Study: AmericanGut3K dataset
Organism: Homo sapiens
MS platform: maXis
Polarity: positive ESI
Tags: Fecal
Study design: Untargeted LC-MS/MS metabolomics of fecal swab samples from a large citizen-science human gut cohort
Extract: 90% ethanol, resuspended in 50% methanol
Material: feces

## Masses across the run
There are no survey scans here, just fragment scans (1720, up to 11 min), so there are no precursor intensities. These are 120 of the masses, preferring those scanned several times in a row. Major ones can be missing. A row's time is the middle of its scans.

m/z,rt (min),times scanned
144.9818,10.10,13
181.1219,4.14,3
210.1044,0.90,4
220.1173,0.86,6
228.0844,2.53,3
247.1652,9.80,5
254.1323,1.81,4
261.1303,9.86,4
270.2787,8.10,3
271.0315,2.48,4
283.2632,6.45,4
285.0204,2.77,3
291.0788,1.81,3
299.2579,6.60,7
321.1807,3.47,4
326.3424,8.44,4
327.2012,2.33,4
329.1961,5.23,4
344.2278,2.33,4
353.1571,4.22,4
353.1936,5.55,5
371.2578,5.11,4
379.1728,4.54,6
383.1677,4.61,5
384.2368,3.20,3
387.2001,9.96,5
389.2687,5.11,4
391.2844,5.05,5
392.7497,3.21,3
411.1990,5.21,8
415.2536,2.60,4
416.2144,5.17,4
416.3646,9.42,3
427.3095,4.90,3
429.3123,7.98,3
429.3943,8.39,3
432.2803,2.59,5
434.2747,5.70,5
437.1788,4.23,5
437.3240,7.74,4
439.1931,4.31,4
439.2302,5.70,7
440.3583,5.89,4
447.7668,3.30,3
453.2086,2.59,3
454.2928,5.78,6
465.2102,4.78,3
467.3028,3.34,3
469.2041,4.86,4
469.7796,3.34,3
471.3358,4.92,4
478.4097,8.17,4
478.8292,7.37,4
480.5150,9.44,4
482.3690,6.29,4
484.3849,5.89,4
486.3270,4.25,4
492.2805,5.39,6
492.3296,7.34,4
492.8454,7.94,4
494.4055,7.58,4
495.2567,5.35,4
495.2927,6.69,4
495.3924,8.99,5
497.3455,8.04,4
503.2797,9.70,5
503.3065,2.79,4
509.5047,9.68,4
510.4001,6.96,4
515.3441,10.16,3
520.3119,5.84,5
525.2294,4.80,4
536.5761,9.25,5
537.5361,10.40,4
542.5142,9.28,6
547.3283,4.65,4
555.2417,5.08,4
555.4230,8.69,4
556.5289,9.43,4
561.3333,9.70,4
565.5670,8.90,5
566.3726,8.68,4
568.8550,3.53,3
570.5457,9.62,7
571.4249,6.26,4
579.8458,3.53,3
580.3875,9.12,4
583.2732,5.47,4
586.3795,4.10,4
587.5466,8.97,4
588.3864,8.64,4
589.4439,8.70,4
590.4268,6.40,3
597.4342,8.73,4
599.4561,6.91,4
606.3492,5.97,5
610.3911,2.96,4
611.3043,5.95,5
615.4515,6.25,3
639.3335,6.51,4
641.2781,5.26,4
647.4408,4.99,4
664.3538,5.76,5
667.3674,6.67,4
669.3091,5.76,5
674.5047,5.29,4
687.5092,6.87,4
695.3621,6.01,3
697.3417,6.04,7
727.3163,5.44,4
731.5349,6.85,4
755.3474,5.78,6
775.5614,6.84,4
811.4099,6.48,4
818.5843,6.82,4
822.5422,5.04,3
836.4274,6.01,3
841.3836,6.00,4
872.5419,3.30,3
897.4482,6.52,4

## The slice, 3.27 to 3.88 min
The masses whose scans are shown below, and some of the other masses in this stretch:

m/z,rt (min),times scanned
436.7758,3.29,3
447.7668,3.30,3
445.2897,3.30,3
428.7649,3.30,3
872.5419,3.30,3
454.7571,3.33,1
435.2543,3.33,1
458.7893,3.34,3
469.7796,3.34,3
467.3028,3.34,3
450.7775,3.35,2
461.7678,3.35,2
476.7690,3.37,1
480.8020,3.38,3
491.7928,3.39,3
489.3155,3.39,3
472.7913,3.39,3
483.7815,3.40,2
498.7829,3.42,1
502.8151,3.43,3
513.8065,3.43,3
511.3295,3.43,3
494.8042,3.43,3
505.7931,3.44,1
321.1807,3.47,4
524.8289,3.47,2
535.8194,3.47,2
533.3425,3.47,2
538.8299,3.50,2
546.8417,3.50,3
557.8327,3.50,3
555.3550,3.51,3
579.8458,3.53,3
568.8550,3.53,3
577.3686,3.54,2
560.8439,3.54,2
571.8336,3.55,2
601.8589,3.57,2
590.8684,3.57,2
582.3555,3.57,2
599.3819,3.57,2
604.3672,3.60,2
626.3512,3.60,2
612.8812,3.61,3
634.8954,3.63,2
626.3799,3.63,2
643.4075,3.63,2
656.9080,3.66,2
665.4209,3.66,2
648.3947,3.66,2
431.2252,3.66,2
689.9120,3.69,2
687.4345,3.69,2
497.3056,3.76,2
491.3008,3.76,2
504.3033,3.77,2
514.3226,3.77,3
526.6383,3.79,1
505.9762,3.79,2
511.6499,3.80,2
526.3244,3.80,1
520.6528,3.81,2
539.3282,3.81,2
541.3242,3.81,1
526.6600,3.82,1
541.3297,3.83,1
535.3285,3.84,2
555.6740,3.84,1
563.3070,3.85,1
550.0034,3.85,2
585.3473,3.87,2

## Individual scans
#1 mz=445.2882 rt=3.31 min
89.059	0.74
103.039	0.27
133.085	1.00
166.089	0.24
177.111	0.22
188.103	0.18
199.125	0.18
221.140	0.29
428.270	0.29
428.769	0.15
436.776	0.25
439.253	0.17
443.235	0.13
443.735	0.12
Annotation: Fragments with one fitting formula: 103.039 C4H7O3+, 89.059 C4H9O2+.

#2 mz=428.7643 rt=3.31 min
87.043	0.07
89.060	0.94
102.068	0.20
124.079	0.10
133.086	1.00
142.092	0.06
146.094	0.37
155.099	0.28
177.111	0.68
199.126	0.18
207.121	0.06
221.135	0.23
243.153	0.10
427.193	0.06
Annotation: Fragments with one fitting formula: 133.086 C6H13O3+, 89.060 C4H9O2+, 87.043 C4H7O2+.

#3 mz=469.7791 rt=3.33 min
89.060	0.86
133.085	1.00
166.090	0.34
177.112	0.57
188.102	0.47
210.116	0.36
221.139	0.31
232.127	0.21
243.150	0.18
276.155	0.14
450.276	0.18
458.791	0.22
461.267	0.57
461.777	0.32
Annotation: Fragments with one fitting formula: 89.060 C4H9O2+.

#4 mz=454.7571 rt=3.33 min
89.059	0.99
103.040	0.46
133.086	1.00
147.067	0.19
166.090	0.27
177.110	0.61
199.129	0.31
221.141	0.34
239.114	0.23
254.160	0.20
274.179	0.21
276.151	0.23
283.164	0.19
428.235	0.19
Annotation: Fragments with one fitting formula: 133.086 C6H13O3+, 89.059 C4H9O2+.

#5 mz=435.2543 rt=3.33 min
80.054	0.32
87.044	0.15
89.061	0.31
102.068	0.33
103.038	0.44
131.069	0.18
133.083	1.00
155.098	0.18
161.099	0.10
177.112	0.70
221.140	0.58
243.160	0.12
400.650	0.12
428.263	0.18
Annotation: Fragments with one fitting formula: 87.044 C4H7O2+.

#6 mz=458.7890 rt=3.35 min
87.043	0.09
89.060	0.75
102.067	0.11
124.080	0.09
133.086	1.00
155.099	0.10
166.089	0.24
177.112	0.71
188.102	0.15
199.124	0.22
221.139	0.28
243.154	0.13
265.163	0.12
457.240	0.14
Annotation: Fragments with one fitting formula: 133.086 C6H13O3+, 89.060 C4H9O2+.

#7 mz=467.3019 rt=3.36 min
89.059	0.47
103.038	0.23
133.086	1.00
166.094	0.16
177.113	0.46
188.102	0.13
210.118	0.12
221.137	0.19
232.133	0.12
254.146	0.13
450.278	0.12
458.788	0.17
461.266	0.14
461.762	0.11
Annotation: Tentative composition C26H43O7+. A better scan would help confirm this. Estimated probability 0.70.

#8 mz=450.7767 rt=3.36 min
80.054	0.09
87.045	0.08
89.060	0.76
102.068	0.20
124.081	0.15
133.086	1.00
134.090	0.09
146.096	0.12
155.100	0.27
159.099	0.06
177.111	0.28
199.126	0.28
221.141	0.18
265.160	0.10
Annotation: Fragments with one fitting formula: 146.096 C10H12N+, 133.086 C6H13O3+, 89.060 C4H9O2+, 87.045 C4H7O2+.

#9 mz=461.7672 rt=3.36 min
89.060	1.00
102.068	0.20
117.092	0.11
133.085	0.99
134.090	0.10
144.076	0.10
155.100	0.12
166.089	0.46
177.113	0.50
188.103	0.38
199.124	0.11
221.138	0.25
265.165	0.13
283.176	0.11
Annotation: Fragments with one fitting formula: 144.076 C5H10N3O2+, 89.060 C4H9O2+.

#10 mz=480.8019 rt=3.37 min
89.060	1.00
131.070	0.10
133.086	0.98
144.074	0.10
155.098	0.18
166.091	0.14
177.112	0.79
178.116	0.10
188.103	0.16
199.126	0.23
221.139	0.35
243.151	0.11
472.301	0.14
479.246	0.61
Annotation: Fragments with one fitting formula: 131.070 C6H11O3+, 89.060 C4H9O2+.

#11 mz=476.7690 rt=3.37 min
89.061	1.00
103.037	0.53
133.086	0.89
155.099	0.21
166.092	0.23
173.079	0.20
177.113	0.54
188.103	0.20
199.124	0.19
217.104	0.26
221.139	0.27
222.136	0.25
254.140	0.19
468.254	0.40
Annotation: Fragments with one fitting formula: 89.061 C4H9O2+.

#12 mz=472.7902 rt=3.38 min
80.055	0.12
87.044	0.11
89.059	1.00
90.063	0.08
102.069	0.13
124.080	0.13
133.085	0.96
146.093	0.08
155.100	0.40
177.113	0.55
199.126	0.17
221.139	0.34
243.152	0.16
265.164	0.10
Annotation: Fragments with one fitting formula: 89.059 C4H9O2+, 87.044 C4H7O2+.

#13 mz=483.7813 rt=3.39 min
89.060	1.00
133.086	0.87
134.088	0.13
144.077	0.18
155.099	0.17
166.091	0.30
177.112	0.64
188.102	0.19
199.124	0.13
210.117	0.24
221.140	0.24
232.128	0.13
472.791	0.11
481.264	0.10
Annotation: Fragments with one fitting formula: 133.086 C6H13O3+, 89.060 C4H9O2+.

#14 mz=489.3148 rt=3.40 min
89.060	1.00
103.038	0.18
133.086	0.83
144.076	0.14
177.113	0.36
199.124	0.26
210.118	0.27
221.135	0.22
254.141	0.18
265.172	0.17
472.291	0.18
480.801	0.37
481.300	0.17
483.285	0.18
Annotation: Fragments with one fitting formula: 144.076 C5H10N3O2+, 133.086 C6H13O3+, 89.060 C4H9O2+.

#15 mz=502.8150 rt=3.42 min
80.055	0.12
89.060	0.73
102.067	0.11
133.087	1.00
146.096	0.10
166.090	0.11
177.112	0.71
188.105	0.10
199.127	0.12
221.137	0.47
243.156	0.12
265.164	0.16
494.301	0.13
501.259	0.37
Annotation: Fragments with one fitting formula: 146.096 C10H12N+, 89.060 C4H9O2+.

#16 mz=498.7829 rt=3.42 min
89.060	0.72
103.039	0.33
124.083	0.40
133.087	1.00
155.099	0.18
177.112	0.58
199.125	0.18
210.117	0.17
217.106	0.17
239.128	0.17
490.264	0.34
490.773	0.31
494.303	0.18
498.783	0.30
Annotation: Fragments with one fitting formula: 133.087 C6H13O3+, 103.039 C4H7O3+, 89.060 C4H9O2+.

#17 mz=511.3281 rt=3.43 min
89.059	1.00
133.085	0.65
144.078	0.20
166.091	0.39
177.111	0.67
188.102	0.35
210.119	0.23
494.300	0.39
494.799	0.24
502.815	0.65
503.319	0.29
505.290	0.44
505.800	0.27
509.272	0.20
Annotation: Tentative composition C28H47O8+. A better scan would help confirm this. Much of the strong signal is not assigned to this ion.

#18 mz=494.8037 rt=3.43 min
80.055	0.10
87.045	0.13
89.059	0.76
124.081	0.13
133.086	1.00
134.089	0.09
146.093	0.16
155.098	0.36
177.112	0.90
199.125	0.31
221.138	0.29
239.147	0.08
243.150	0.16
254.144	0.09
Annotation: Fragments with one fitting formula: 133.086 C6H13O3+, 89.059 C4H9O2+, 87.045 C4H7O2+.

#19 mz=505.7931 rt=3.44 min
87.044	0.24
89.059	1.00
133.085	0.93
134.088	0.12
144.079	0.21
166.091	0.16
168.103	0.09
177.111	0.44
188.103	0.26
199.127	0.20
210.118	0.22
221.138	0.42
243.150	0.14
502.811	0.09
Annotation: Fragments with one fitting formula: 89.059 C4H9O2+, 87.044 C4H7O2+.

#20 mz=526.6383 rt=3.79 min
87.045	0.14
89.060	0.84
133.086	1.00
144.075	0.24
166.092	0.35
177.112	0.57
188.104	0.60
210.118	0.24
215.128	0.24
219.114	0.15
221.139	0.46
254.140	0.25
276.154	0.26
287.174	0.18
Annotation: Fragments with one fitting formula: 133.086 C6H13O3+, 89.060 C4H9O2+.

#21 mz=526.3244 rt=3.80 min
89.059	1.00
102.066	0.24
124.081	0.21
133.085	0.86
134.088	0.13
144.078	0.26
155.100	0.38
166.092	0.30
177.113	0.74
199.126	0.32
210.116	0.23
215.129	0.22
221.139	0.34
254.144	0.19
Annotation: Tentative composition C24H48NO11+. A better scan would help confirm this. Estimated probability 0.71.

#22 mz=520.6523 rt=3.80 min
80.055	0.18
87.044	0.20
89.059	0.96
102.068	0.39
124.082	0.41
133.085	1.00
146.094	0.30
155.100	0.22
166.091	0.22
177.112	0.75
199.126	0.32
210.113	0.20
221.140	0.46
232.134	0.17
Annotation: Fragments with one fitting formula: 89.059 C4H9O2+, 87.044 C4H7O2+.

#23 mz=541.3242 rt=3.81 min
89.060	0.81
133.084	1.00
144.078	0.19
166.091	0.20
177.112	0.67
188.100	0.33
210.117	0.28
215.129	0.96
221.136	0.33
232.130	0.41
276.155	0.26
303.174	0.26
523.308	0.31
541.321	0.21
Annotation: Tentative composition C25H49O12+. A better scan would help confirm this.

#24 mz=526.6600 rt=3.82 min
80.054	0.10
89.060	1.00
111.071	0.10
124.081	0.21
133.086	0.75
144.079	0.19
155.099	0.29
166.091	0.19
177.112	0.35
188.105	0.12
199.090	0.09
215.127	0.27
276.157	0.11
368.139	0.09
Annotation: Fragments with one fitting formula: 89.060 C4H9O2+.

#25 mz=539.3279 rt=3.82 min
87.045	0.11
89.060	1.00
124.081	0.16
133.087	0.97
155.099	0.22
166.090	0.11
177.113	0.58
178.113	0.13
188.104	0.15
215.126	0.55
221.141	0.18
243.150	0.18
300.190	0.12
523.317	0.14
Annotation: Fragments with one fitting formula: 89.060 C4H9O2+, 87.045 C4H7O2+.

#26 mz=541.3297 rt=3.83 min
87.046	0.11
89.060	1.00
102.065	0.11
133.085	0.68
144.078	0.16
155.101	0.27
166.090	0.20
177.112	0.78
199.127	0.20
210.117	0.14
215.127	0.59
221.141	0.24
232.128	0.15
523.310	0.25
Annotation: Fragments with one fitting formula: 89.060 C4H9O2+.

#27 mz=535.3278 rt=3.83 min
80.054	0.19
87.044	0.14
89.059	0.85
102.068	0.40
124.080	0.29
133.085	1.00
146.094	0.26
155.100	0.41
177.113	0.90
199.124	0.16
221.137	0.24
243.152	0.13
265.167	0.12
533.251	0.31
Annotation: Tentative composition C30H47O8+. A better scan would help confirm this.

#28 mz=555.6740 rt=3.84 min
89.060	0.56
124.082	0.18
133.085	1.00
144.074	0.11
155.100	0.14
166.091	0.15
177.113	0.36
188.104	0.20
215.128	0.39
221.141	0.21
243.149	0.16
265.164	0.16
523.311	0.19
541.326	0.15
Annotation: Fragments with one fitting formula: 89.060 C4H9O2+.

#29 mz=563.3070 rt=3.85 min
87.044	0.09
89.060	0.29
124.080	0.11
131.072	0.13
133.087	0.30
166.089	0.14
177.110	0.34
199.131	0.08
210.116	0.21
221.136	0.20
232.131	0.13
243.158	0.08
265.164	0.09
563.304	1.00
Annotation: Tentative composition C27H47O12+. A better scan would help confirm this.

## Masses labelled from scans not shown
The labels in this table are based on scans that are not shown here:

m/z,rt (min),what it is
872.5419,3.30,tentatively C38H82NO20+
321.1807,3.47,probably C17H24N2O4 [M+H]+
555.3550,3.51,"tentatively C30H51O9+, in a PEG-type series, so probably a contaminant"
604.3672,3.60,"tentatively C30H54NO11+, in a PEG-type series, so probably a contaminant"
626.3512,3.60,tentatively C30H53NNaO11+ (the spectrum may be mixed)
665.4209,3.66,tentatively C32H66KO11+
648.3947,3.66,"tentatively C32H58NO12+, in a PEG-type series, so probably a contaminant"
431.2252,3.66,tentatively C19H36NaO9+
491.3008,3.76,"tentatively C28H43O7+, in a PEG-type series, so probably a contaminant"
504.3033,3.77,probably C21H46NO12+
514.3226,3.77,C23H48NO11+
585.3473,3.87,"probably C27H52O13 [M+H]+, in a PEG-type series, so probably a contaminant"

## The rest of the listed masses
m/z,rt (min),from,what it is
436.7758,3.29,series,"likely an ethoxylated polymer, in a series with steps of C2H4O"
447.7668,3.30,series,"likely an ethoxylated polymer, in a series with steps of C2H4O"
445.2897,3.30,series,"likely an ethoxylated polymer, in a series with steps of C2H4O"
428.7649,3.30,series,"likely an ethoxylated polymer, in a series with steps of C2H4O"
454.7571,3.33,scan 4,unknown
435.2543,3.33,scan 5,unknown
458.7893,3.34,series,"likely an ethoxylated polymer, in a series with steps of C2H4O"
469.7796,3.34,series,"likely an ethoxylated polymer, in a series with steps of C2H4O"
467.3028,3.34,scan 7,"tentatively C26H43O7+, in a PEG-type series, so probably a contaminant"
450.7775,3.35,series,"likely an ethoxylated polymer, in a series with steps of C2H4O"
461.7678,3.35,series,"likely an ethoxylated polymer, in a series with steps of C2H4O"
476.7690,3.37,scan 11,unknown
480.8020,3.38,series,"likely an ethoxylated polymer, in a series with steps of C2H4O"
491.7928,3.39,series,"likely an ethoxylated polymer, in a series with steps of C2H4O"
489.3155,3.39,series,"likely an ethoxylated polymer, in a series with steps of C2H4O"
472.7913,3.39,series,"likely an ethoxylated polymer, in a series with steps of C2H4O"
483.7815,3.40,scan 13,unknown
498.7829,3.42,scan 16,unknown
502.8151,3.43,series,"likely an ethoxylated polymer, in a series with steps of C2H4O"
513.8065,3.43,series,"likely an ethoxylated polymer, in a series with steps of C2H4O"
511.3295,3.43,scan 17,"tentatively C28H47O8+ (the spectrum may be mixed), in a PEG-type series, so probably a contaminant"
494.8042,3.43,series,"likely an ethoxylated polymer, in a series with steps of C2H4O"
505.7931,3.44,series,"likely an ethoxylated polymer, in a series with steps of C2H4O"
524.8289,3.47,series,"likely an ethoxylated polymer, in a series with steps of C2H4O"
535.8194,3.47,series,"likely an ethoxylated polymer, in a series with steps of C2H4O"
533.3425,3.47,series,"likely an ethoxylated polymer, in a series with steps of C2H4O"
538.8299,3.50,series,"likely an ethoxylated polymer, in a series with steps of C2H4O"
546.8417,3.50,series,"likely an ethoxylated polymer, in a series with steps of C2H4O"
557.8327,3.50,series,"likely an ethoxylated polymer, in a series with steps of C2H4O"
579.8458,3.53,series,"likely an ethoxylated polymer, in a series with steps of C2H4O"
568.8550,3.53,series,"likely an ethoxylated polymer, in a series with steps of C2H4O"
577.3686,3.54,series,"likely an ethoxylated polymer, in a series with steps of C2H4O"
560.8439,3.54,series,"likely an ethoxylated polymer, in a series with steps of C2H4O"
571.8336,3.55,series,"likely an ethoxylated polymer, in a series with steps of C2H4O"
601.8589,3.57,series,"likely an ethoxylated polymer, in a series with steps of C2H4O"
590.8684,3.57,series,"likely an ethoxylated polymer, in a series with steps of C2H4O"
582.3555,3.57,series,"likely an ethoxylated polymer, in a series with steps of C2H4O"
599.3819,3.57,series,"likely an ethoxylated polymer, in a series with steps of C2H4O"
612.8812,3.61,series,"likely an ethoxylated polymer, in a series with steps of C2H4O"
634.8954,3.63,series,"likely an ethoxylated polymer, in a series with steps of C2H4O"
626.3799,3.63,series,"likely an ethoxylated polymer, in a series with steps of C2H4O"
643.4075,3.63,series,"likely an ethoxylated polymer, in a series with steps of C2H4O"
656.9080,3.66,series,"likely an ethoxylated polymer, in a series with steps of C2H4O"
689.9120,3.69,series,"likely an ethoxylated polymer, in a series with steps of C2H4O"
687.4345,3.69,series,"likely an ethoxylated polymer, in a series with steps of C2H4O"
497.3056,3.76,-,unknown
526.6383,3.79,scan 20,unknown
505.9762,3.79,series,"likely an ethoxylated polymer, in a series with steps of C2H4O"
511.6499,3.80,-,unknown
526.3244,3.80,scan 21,tentatively C24H48NO11+
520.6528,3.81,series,"likely an ethoxylated polymer, in a series with steps of C2H4O"
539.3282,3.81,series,"likely an ethoxylated polymer, in a series with steps of C2H4O"
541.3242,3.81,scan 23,"tentatively C25H49O12+, in a PEG-type series, so probably a contaminant"
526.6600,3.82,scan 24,unknown
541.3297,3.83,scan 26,unknown
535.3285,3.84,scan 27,"tentatively C30H47O8+, in a PEG-type series, so probably a contaminant"
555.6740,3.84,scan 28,unknown
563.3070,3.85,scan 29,tentatively C27H47O12+
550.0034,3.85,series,"likely an ethoxylated polymer, in a series with steps of C2H4O"